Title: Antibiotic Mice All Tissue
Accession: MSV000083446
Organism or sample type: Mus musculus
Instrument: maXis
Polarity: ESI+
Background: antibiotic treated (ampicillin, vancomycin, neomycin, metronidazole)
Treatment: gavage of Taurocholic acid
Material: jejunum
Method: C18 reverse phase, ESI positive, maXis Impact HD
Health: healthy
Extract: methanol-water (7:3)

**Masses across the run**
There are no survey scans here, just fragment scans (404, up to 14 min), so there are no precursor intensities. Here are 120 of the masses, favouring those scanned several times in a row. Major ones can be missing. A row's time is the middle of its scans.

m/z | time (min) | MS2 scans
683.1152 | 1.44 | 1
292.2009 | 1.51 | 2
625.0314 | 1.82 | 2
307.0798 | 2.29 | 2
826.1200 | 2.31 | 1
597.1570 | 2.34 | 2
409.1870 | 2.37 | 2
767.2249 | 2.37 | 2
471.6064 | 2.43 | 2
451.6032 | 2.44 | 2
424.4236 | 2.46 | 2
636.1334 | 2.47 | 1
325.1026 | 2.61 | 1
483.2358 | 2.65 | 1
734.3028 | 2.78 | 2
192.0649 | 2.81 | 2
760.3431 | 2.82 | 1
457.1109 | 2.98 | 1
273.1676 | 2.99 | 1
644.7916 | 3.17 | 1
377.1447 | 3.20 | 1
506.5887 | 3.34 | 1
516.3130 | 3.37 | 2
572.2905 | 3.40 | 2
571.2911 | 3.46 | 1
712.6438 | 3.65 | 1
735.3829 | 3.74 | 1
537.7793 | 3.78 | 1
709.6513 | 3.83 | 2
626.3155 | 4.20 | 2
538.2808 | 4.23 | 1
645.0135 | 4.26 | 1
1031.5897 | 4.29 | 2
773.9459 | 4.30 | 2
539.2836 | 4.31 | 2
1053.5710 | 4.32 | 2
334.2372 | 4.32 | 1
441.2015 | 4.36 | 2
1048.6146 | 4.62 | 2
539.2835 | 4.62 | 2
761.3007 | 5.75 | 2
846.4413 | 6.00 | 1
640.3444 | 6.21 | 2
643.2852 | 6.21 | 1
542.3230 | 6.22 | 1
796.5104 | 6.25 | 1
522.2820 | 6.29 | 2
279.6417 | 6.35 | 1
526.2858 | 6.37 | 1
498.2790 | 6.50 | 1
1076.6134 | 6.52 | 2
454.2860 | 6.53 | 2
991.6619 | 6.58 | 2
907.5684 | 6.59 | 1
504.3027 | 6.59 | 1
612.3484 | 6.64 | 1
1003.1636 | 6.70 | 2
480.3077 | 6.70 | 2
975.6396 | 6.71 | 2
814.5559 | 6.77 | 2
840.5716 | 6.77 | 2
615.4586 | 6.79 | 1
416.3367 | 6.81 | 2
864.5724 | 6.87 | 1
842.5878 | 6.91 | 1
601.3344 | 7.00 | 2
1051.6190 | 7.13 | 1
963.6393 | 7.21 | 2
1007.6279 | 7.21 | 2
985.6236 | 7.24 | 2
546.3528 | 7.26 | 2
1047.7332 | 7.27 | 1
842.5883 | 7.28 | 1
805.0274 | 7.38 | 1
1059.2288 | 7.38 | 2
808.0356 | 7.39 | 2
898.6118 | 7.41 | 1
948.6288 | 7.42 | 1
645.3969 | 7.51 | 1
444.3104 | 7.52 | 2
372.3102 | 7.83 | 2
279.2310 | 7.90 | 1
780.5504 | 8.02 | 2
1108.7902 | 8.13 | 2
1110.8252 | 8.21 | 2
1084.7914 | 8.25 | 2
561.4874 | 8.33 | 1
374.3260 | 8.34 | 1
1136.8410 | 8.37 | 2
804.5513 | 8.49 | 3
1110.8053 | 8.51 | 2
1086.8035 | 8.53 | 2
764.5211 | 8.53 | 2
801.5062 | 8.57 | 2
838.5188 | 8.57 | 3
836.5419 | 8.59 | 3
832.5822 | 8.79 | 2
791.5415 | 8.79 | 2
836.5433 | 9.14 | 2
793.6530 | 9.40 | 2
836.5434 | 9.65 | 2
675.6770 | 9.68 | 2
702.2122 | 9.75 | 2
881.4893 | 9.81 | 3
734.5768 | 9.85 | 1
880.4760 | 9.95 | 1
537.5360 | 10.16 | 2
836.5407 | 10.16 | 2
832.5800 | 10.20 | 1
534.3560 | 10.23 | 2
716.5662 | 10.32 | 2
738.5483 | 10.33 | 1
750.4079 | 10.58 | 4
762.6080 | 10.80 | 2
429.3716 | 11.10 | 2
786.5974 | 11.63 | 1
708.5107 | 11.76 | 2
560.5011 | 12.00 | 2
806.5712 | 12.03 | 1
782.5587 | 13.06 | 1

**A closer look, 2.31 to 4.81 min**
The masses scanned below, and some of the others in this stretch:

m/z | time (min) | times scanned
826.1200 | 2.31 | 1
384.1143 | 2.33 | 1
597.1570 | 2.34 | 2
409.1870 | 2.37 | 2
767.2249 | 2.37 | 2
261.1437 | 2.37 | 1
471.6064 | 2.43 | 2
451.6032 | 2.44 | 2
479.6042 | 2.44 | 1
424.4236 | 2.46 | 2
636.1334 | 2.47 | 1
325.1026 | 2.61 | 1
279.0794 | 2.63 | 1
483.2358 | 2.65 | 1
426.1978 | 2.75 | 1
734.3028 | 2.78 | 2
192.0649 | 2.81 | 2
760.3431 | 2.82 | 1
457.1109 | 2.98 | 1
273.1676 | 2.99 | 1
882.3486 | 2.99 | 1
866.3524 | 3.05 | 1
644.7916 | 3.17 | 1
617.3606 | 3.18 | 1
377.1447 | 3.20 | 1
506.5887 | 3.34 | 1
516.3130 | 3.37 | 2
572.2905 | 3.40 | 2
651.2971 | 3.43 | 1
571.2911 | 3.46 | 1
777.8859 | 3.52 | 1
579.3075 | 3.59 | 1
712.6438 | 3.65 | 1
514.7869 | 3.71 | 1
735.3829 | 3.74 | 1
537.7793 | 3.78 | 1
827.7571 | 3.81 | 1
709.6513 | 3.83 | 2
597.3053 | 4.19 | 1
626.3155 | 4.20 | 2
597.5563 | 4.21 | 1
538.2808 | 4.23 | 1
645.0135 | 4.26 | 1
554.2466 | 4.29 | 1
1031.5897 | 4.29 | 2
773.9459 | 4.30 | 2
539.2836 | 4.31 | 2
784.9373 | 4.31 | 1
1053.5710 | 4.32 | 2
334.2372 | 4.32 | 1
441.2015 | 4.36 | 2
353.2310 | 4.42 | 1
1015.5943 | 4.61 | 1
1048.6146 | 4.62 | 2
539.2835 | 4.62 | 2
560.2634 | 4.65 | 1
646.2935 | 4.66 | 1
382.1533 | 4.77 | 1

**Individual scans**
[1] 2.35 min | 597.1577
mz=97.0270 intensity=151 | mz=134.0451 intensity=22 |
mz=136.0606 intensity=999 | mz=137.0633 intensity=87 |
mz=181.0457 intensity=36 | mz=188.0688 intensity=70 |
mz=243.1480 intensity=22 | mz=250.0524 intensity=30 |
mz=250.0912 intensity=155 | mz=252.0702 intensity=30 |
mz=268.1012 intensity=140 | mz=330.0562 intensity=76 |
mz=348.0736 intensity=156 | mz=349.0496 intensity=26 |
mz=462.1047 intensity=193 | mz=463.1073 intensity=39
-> Likely formula C20H25N10O10P ([M+H]+, ion C20H26N10O10P+). Estimated probability 0.87. Likely class: Purine nucleotides.
Peak formulas, by exact mass:
97.0270 = C3H3N3O+•
Candidates for C20H25N10O10P [M+H]+, with the chance of each:
Nc1ncnc2c1ncn2C1OC(COP(=O)(O)OC2C(CO)OC(n3cnc4c(N)ncnc43)C2O)C(O)C1O: 48%
Nc1ncnc2c1ncn2C1OC(COP(=O)(O)OC2C(O)C(CO)OC2n2cnc3c(N)ncnc32)C(O)C1O: 13%
Nc1ncnc2c1ncn2C1OC(COO)CC1OP(=O)(O)OCC1OC(n2cnc3c(N)ncnc32)C(O)C1O: 3%
not listed: 36%

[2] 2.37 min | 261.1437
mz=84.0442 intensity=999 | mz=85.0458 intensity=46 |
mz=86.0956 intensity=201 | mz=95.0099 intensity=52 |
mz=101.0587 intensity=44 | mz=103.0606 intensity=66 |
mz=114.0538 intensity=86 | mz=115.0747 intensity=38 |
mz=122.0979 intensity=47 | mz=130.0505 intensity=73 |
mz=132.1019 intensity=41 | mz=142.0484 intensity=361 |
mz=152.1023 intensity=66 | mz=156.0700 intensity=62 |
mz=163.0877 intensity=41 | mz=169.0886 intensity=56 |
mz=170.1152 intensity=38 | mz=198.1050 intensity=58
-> Composition C11H21N2O5+; not identified further. A better scan would help confirm this. Estimated probability 0.94.
Peak formulas, by exact mass:
84.0442 = C4H6NO+
86.0956 = C5H12N+
101.0587 = C5H9O2+
114.0538 = C5H8NO2+
132.1019 = C6H14NO2+
Candidates for C11H20N2O5 [M+H]+, with the chance of each:
gamma-Glu-Ile, CCC(C)C(NC(=O)CCC(N)C(=O)O)C(=O)O: 4%
Glu-Leu, CC(C)CC(NC(=O)C(N)CCC(=O)O)C(=O)O: 3%
gamma-Glutamylleucine, CC(C)CC(NC(=O)CCC(N)C(=O)O)C(=O)O: 3%
not listed: 90%

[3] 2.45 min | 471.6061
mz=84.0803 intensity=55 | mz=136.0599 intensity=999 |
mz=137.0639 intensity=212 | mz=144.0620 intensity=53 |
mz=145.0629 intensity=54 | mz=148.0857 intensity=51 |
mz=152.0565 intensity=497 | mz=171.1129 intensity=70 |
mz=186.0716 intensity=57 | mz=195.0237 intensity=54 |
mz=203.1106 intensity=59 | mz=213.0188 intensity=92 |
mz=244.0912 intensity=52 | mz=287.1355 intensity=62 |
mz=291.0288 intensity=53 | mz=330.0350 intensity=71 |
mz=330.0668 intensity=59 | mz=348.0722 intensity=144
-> Fragments with one fitting formula: 148.0857 C8H10N3+, 84.0803 C5H10N+.

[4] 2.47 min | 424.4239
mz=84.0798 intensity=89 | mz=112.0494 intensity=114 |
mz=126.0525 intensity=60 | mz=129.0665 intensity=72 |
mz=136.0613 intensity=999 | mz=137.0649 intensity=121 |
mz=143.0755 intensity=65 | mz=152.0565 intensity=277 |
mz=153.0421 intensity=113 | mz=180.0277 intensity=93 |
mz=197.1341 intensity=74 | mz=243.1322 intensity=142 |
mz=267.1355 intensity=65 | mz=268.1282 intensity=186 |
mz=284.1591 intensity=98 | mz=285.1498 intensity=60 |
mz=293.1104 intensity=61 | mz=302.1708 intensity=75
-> Fragments with one fitting formula: 136.0613 C5H6N5+, 112.0494 C4H6N3O+, 84.0798 C5H10N+.

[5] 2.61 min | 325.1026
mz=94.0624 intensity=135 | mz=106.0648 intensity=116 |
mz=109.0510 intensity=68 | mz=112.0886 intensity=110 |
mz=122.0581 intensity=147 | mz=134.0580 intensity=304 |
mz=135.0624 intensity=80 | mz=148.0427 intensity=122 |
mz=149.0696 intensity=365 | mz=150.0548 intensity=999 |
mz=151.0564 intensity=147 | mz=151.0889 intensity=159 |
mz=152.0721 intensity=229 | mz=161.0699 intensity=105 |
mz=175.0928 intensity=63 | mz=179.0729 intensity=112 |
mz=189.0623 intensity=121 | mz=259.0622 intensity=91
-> Neutral losses: C6H8O6 to 149.0696. Fragments with one fitting formula: 106.0648 C7H8N+.

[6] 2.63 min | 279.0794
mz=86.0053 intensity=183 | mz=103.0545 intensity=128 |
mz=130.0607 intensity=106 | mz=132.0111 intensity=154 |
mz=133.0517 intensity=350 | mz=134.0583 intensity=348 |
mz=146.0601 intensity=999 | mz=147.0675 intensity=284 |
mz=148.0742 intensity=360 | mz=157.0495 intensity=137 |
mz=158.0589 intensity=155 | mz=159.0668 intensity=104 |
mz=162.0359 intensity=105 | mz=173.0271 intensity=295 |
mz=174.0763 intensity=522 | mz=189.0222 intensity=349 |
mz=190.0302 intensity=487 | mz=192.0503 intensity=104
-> Likely O=C(O)C1CSC(Cc2c[nH]c3ccc(O)cc23)N1 (C13H14N2O3S, [M+H]+). Estimated probability 0.71. Likely class: Carboxylic acids and derivatives.
Peak formulas, by exact mass:
86.0053 = C3H4NS+
103.0545 = C8H7+
132.0111 = C4H6NO2S+ (piece *C1NC(C(=O)O)CS1)
133.0517 = C8H7NO+•
146.0601 = C9H8NO+ (piece *Cc1c[nH]c2ccc(O)cc12)
147.0675 = C9H9NO+•
158.0589 = C10H8NO+
159.0668 = C10H9NO+•
162.0359 = C9H8NS+
173.0271 = C7H9O3S+
Candidates for C13H14N2O3S [M+H]+, with the chance of each:
O=C(O)C1CSC(Cc2c[nH]c3ccc(O)cc23)N1: 71%
not listed: 29%

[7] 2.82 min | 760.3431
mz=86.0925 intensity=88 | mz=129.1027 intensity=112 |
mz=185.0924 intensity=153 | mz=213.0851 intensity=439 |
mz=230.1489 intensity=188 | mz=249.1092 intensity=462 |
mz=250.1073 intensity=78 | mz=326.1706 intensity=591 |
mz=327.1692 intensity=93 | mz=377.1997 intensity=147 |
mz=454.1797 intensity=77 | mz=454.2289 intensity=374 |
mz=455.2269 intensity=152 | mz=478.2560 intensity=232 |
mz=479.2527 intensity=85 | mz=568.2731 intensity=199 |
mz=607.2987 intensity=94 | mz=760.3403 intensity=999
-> Fragments with one fitting formula: 129.1027 C6H13N2O+.

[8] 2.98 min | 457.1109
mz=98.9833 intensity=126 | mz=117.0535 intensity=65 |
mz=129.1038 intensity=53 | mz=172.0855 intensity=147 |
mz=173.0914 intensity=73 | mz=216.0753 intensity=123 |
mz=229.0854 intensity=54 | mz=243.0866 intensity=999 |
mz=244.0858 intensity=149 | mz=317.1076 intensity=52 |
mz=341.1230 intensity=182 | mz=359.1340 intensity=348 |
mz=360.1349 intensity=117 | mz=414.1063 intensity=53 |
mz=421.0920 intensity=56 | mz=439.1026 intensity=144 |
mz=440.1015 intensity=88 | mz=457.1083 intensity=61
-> Likely flavin mononucleotide, Cc1cc2nc3c(O)nc(=O)nc-3n(CC(O)C(O)C(O)COP(=O)(O)O)c2cc1C (C17H21N4O9P, [M+H]+). Estimated probability 0.81. Likely class: Pteridines and derivatives.
Peak formulas, by exact mass:
98.9833 = H4O4P+
117.0535 = C5H9O3+
172.0855 = C10H10N3+
244.0858 = C16H10N3+
359.1340 = C17H19N4O5+ (piece *CC(O)C(O)C(O)Cn1c2nc(=O)nc(O)c-2nc2cc(C)c(C)cc21)
414.1063 = C16H21N3O8P+
457.1083 = C17H22N4O9P+ (precursor)
Candidates for C17H21N4O9P [M+H]+, with the chance of each:
flavin mononucleotide, Cc1cc2nc3c(O)nc(=O)nc-3n(CC(O)C(O)C(O)COP(=O)(O)O)c2cc1C: 81%
Cc1cc2nc3c(=O)[nH]c(=O)nc-3n(CC(O)C(OP(=O)(O)O)C(O)CO)c2cc1C: 3%
not listed: 16%

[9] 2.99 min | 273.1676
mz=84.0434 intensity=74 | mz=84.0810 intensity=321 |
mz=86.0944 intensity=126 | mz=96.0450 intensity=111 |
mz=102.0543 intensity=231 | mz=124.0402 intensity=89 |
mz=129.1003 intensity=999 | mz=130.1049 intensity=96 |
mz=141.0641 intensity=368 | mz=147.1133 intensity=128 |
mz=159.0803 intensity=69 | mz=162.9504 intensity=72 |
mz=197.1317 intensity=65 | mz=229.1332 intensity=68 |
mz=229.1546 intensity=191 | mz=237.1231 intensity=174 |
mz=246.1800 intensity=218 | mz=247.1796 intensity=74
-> Fragments with one fitting formula: 96.0450 C5H6NO+, 84.0810 C5H10N+, 84.0434 C4H6NO+.

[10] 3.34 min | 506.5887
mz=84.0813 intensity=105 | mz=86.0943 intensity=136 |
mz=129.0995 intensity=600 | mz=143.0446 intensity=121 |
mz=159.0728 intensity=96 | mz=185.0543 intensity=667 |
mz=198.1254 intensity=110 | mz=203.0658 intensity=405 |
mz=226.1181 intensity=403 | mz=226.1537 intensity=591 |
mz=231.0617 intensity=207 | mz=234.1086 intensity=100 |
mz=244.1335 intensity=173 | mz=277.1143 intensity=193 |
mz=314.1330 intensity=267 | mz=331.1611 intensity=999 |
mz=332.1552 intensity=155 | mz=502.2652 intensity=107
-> Fragments with one fitting formula: 143.0446 C5H7N2O3+, 84.0813 C5H10N+.

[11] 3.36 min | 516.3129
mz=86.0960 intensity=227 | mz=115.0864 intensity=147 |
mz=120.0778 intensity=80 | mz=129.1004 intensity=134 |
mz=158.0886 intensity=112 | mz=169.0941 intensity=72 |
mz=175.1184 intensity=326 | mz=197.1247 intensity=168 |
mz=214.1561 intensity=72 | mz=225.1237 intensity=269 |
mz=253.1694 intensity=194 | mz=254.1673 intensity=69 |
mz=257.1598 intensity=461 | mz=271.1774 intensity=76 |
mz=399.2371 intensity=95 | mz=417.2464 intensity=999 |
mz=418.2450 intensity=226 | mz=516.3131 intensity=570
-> Likely formula C22H41N7O7 ([M+H]+, ion C22H42N7O7+). Estimated probability 0.86.
Peak formulas, by exact mass:
86.0960 = C5H12N+
115.0864 = C5H11N2O+
175.1184 = C6H15N4O2+
197.1247 = C5H17N4O4+
225.1237 = C11H17N2O3+
253.1694 = C17H21N2+
257.1598 = C11H21N4O3+
418.2450 = C21H32N5O4+
516.3131 = C22H42N7O7+ (precursor)

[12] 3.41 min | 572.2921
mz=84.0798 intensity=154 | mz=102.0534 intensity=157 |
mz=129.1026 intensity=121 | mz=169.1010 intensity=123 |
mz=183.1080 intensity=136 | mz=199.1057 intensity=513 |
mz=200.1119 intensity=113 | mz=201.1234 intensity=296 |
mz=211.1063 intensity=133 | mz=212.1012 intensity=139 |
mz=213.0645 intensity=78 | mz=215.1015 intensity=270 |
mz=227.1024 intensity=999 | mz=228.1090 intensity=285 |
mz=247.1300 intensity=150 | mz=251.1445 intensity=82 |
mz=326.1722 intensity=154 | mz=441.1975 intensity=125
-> Ion formula probably C25H42N5O10+. Estimated probability 0.55.
Peak formulas, by exact mass:
84.0798 = C5H10N+
129.1026 = C6H13N2O+
169.1010 = C13H13+
183.1080 = C4H15N4O4+
199.1057 = C7H13N5O2+•
201.1234 = C9H17N2O3+
211.1063 = C10H15N2O3+
213.0645 = C12H9N2O2+
215.1015 = C9H15N2O4+
227.1024 = C10H15N2O4+
228.1090 = C8H14N5O3+
247.1300 = C13H17N3O2+•
326.1722 = C17H26O6+•
441.1975 = C19H29N4O8+
Candidates for C25H41N5O10 [M+H]+, with the chance of each:
CC(C)C(NC(=O)C(NC(=O)C1CCCN1C(=O)C(CCC(=O)O)NC(=O)C(N)CCC(=O)O)C(C)C)C(=O)O: 8%
CCC(C)C(N)C(=O)N1CCCC1C(=O)NC(CCC(=O)O)C(=O)NC(CC(=O)O)C(=O)NC(C(=O)O)C(C)C: 6%
CC(C)CC(NC=O)C(=O)N1CCCC1C(=O)NC(CCC(=O)O)C(=O)NC(C(=O)NC(CO)C(=O)O)C(C)C (in silico): 4%
CC(C)CC(N)C(=O)N1CCCC1C(=O)NC(CCC(=O)O)C(=O)NC(CC(=O)O)C(=O)NC(C(=O)O)C(C)C: 3%
not listed: 79%

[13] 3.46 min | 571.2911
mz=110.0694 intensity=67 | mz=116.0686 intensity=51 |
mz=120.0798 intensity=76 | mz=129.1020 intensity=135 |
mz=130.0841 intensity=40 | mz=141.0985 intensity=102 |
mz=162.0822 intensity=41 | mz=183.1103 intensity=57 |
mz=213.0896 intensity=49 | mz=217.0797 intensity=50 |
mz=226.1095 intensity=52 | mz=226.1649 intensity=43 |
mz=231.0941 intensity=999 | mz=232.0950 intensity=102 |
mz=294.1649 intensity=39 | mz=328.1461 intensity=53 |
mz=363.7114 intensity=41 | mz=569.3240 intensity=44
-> Fragments with one fitting formula: 129.1020 C6H13N2O+, 120.0798 C8H10N+.

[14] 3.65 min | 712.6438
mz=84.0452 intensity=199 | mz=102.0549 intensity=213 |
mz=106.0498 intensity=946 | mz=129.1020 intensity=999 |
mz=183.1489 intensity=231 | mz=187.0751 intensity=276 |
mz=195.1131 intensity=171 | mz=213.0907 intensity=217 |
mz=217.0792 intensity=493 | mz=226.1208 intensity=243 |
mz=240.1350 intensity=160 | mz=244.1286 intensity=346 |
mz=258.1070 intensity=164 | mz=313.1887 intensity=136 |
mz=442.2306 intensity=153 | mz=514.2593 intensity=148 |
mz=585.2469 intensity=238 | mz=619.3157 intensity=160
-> Fragments with one fitting formula: 129.1020 C6H13N2O+, 106.0498 C3H8NO3+, 102.0549 C4H8NO2+.

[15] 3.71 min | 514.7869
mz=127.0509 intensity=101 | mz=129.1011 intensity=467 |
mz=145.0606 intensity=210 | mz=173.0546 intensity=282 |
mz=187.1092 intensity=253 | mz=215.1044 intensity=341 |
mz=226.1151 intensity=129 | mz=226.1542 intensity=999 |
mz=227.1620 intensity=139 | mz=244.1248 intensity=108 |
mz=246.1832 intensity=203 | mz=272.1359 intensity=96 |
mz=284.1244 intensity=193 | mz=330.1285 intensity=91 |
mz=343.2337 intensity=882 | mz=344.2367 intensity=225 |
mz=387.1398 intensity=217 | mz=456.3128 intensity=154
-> Fragments with one fitting formula: 173.0546 C6H9N2O4+, 145.0606 C5H9N2O3+.

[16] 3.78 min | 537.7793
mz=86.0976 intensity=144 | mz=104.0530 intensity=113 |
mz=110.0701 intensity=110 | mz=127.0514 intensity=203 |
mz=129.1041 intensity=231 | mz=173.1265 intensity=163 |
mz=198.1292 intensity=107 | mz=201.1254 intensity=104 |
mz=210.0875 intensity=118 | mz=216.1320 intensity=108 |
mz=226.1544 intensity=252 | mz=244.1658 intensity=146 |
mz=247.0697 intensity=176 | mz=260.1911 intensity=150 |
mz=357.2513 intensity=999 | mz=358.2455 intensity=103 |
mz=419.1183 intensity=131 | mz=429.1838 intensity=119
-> Unknown.

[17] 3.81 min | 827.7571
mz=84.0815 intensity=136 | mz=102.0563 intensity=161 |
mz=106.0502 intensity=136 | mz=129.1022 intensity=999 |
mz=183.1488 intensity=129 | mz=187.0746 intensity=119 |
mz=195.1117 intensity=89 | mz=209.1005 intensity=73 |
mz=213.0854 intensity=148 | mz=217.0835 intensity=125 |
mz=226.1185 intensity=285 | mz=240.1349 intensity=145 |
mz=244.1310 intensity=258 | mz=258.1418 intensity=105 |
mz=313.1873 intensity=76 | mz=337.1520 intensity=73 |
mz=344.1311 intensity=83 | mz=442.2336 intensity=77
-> Fragments with one fitting formula: 129.1022 C6H13N2O+, 106.0502 C3H8NO3+.

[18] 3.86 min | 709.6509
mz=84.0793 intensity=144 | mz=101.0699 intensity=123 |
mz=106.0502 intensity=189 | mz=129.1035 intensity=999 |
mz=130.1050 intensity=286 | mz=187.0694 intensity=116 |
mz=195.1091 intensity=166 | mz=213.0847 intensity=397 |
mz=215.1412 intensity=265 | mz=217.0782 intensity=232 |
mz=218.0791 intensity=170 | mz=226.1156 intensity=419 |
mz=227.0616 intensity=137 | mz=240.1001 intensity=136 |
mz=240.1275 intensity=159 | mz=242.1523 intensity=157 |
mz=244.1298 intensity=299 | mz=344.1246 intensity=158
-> Fragments with one fitting formula: 106.0502 C3H8NO3+, 101.0699 C4H9N2O+.

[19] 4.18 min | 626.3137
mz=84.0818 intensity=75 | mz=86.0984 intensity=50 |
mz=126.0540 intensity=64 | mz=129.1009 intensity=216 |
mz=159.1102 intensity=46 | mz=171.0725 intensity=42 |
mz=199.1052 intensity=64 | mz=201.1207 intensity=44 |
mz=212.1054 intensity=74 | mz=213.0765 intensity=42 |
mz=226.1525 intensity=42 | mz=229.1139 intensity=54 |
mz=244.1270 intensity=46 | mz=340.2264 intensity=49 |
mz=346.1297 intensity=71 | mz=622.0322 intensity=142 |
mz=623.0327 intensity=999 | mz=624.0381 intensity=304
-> Ion formula probably C30H45N5NaO8+. This ion alone may not settle the call. Some main peaks are unassigned, so the spectrum may be mixed.

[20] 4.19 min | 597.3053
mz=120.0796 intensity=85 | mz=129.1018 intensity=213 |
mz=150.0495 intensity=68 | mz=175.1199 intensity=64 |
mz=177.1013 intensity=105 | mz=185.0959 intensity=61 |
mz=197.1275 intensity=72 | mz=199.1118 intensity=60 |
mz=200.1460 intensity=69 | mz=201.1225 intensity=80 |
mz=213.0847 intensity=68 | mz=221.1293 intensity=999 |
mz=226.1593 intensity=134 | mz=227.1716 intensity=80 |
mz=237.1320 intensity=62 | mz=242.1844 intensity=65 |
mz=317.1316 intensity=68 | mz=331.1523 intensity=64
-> Fragments with one fitting formula: 129.1018 C6H13N2O+, 120.0796 C8H10N+.

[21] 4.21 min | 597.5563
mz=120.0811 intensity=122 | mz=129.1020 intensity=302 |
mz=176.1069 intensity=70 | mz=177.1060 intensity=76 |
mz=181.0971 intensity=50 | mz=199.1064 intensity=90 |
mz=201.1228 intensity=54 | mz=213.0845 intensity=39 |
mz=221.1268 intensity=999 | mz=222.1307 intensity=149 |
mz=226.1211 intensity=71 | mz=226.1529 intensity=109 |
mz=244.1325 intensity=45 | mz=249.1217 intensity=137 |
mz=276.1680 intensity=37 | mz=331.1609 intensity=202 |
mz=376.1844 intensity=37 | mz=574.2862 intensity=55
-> Formula candidates: C36H73N2O4+ 0.55. If C36H73N2O4+: peaks explained: 201.1228 C9H17N2O3+, 199.1064 C9H15N2O3+, 181.0971 C9H13N2O2+, 176.1069 C11H14NO+, 129.1020 C6H13N2O+, 120.0811 C8H10N+.

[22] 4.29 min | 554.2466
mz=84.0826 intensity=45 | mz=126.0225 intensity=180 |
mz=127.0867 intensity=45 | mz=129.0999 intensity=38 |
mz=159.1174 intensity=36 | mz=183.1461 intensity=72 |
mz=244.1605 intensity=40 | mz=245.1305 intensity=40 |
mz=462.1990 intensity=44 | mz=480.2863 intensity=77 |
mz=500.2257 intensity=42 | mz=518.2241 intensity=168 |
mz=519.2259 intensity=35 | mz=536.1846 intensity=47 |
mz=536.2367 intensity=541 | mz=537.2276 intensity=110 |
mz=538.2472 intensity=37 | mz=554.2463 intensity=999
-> Neutral losses: H2O to 536.2367, 2 H2O to 518.2241. Fragments with one fitting formula: 127.0867 C6H11N2O+.

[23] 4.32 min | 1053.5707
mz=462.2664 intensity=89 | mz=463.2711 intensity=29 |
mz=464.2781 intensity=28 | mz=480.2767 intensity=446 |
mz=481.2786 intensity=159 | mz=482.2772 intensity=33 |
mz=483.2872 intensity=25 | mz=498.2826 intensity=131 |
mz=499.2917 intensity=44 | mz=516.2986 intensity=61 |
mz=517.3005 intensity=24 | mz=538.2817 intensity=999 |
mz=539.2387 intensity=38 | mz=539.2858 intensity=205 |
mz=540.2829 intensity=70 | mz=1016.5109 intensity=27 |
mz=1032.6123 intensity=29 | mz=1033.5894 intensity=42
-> Composition C52H90N2NaO14S2+; not identified further. Some main peaks are unassigned, so the spectrum may be mixed.

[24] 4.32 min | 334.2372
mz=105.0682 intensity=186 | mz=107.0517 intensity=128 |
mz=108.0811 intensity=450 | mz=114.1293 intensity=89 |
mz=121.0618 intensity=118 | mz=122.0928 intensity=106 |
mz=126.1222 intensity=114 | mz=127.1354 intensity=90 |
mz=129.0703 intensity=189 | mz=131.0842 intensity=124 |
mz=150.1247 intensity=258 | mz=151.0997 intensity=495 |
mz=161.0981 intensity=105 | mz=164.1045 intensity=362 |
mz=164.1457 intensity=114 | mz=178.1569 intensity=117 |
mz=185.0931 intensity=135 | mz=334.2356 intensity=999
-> Ion formula probably C20H32NO3+.

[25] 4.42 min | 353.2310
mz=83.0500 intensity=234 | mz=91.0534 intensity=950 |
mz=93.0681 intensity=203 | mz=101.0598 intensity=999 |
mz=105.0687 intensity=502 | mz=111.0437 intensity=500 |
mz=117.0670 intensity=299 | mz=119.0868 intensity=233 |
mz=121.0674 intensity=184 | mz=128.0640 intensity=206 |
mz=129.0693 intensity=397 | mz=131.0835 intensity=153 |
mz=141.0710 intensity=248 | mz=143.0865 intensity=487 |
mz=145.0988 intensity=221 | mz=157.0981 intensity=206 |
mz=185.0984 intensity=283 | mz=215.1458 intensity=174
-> Composition C20H33O5+; not identified further. A better scan would help confirm this.

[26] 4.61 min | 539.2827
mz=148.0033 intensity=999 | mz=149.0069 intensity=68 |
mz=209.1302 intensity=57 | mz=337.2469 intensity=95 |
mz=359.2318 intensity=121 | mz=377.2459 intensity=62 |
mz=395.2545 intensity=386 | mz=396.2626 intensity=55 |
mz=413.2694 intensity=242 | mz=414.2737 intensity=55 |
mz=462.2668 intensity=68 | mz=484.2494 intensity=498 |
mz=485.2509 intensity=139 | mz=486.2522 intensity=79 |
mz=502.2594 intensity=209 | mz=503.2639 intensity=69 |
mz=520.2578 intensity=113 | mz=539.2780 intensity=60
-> Ion formula probably C26H45NNaO7S+. The selected precursor is its M+1 isotope peak. Estimated probability 0.68.

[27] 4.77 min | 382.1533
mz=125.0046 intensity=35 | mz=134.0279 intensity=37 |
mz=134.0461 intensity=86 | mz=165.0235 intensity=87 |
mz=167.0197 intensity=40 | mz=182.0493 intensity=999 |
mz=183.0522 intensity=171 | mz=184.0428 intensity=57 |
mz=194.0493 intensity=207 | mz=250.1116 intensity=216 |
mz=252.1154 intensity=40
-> Likely CSc1nc(NCC=C(C)C)c2ncn(C3OC(CO)C(O)C3O)c2n1 (C16H23N5O4S, [M+H]+). Estimated probability 0.71.
Peak formulas, by exact mass:
134.0461 = C5H4N5+
167.0197 = C5H3N4O3+
182.0493 = C6H8N5S+
184.0428 = C8H10NO2S+
194.0493 = C7H8N5S+
250.1116 = C11H16N5S+ (piece *n1cnc2c(NCC=C(C)C)nc(SC)nc21)
Candidates for C16H23N5O4S [M+H]+, with the chance of each:
CSc1nc(NCC=C(C)C)c2ncn(C3OC(CO)C(O)C3O)c2n1: 71%
not listed: 29%

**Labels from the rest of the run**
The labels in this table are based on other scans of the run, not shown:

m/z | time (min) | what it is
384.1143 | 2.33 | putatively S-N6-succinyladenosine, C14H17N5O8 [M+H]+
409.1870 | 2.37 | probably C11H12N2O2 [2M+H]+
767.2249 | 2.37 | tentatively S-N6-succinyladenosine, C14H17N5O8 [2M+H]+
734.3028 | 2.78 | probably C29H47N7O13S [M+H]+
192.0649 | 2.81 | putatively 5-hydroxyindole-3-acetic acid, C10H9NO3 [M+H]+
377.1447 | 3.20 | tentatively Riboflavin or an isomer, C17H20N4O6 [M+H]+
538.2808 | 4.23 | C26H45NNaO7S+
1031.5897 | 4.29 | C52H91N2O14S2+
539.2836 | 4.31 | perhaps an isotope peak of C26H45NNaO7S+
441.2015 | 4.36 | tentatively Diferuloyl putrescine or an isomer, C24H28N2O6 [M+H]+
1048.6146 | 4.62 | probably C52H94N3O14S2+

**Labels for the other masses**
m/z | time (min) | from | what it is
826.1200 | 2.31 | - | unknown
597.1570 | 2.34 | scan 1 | probably C20H25N10O10P [M+H]+
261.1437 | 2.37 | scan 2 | probably C11H21N2O5+
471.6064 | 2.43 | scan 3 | unknown
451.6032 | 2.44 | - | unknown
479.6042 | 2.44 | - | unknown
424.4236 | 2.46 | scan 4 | unknown
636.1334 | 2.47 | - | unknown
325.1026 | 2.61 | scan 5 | unknown
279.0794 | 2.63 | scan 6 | likely O=C(O)C1CSC(Cc2c[nH]c3ccc(O)cc23)N1, C13H14N2O3S [M+H]+
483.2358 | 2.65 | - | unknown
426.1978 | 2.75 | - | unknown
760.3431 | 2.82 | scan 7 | unknown
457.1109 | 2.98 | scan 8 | likely flavin mononucleotide, C17H21N4O9P [M+H]+
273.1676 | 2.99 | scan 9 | unknown
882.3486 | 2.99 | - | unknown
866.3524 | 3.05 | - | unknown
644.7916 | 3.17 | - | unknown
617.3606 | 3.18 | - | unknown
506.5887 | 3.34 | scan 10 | unknown
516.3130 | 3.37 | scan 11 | probably C22H41N7O7 [M+H]+
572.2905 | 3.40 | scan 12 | tentatively C25H42N5O10+
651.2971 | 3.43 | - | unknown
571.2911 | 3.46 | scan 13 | unknown
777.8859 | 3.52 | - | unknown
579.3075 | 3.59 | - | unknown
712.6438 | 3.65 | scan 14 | unknown
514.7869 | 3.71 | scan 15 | unknown
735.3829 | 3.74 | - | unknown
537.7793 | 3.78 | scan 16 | unknown
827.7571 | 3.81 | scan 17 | unknown
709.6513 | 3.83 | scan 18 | unknown
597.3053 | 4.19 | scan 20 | unknown
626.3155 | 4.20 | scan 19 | tentatively C30H45N5NaO8+ (the spectrum may be mixed)
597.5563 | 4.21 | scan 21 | unknown
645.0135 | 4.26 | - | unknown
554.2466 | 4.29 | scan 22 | unknown
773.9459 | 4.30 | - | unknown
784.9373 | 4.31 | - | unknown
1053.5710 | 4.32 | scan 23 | probably C52H90N2NaO14S2+ (the spectrum may be mixed)
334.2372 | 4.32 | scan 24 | tentatively C20H32NO3+
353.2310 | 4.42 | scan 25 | probably C20H33O5+
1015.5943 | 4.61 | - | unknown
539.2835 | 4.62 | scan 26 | perhaps an isotope peak of C26H45NNaO7S+
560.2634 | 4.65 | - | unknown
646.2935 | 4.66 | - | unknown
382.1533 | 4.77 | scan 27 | likely CSc1nc(NCC=C(C)C)c2ncn(C3OC(CO)C(O)C3O)c2n1, C16H23N5O4S [M+H]+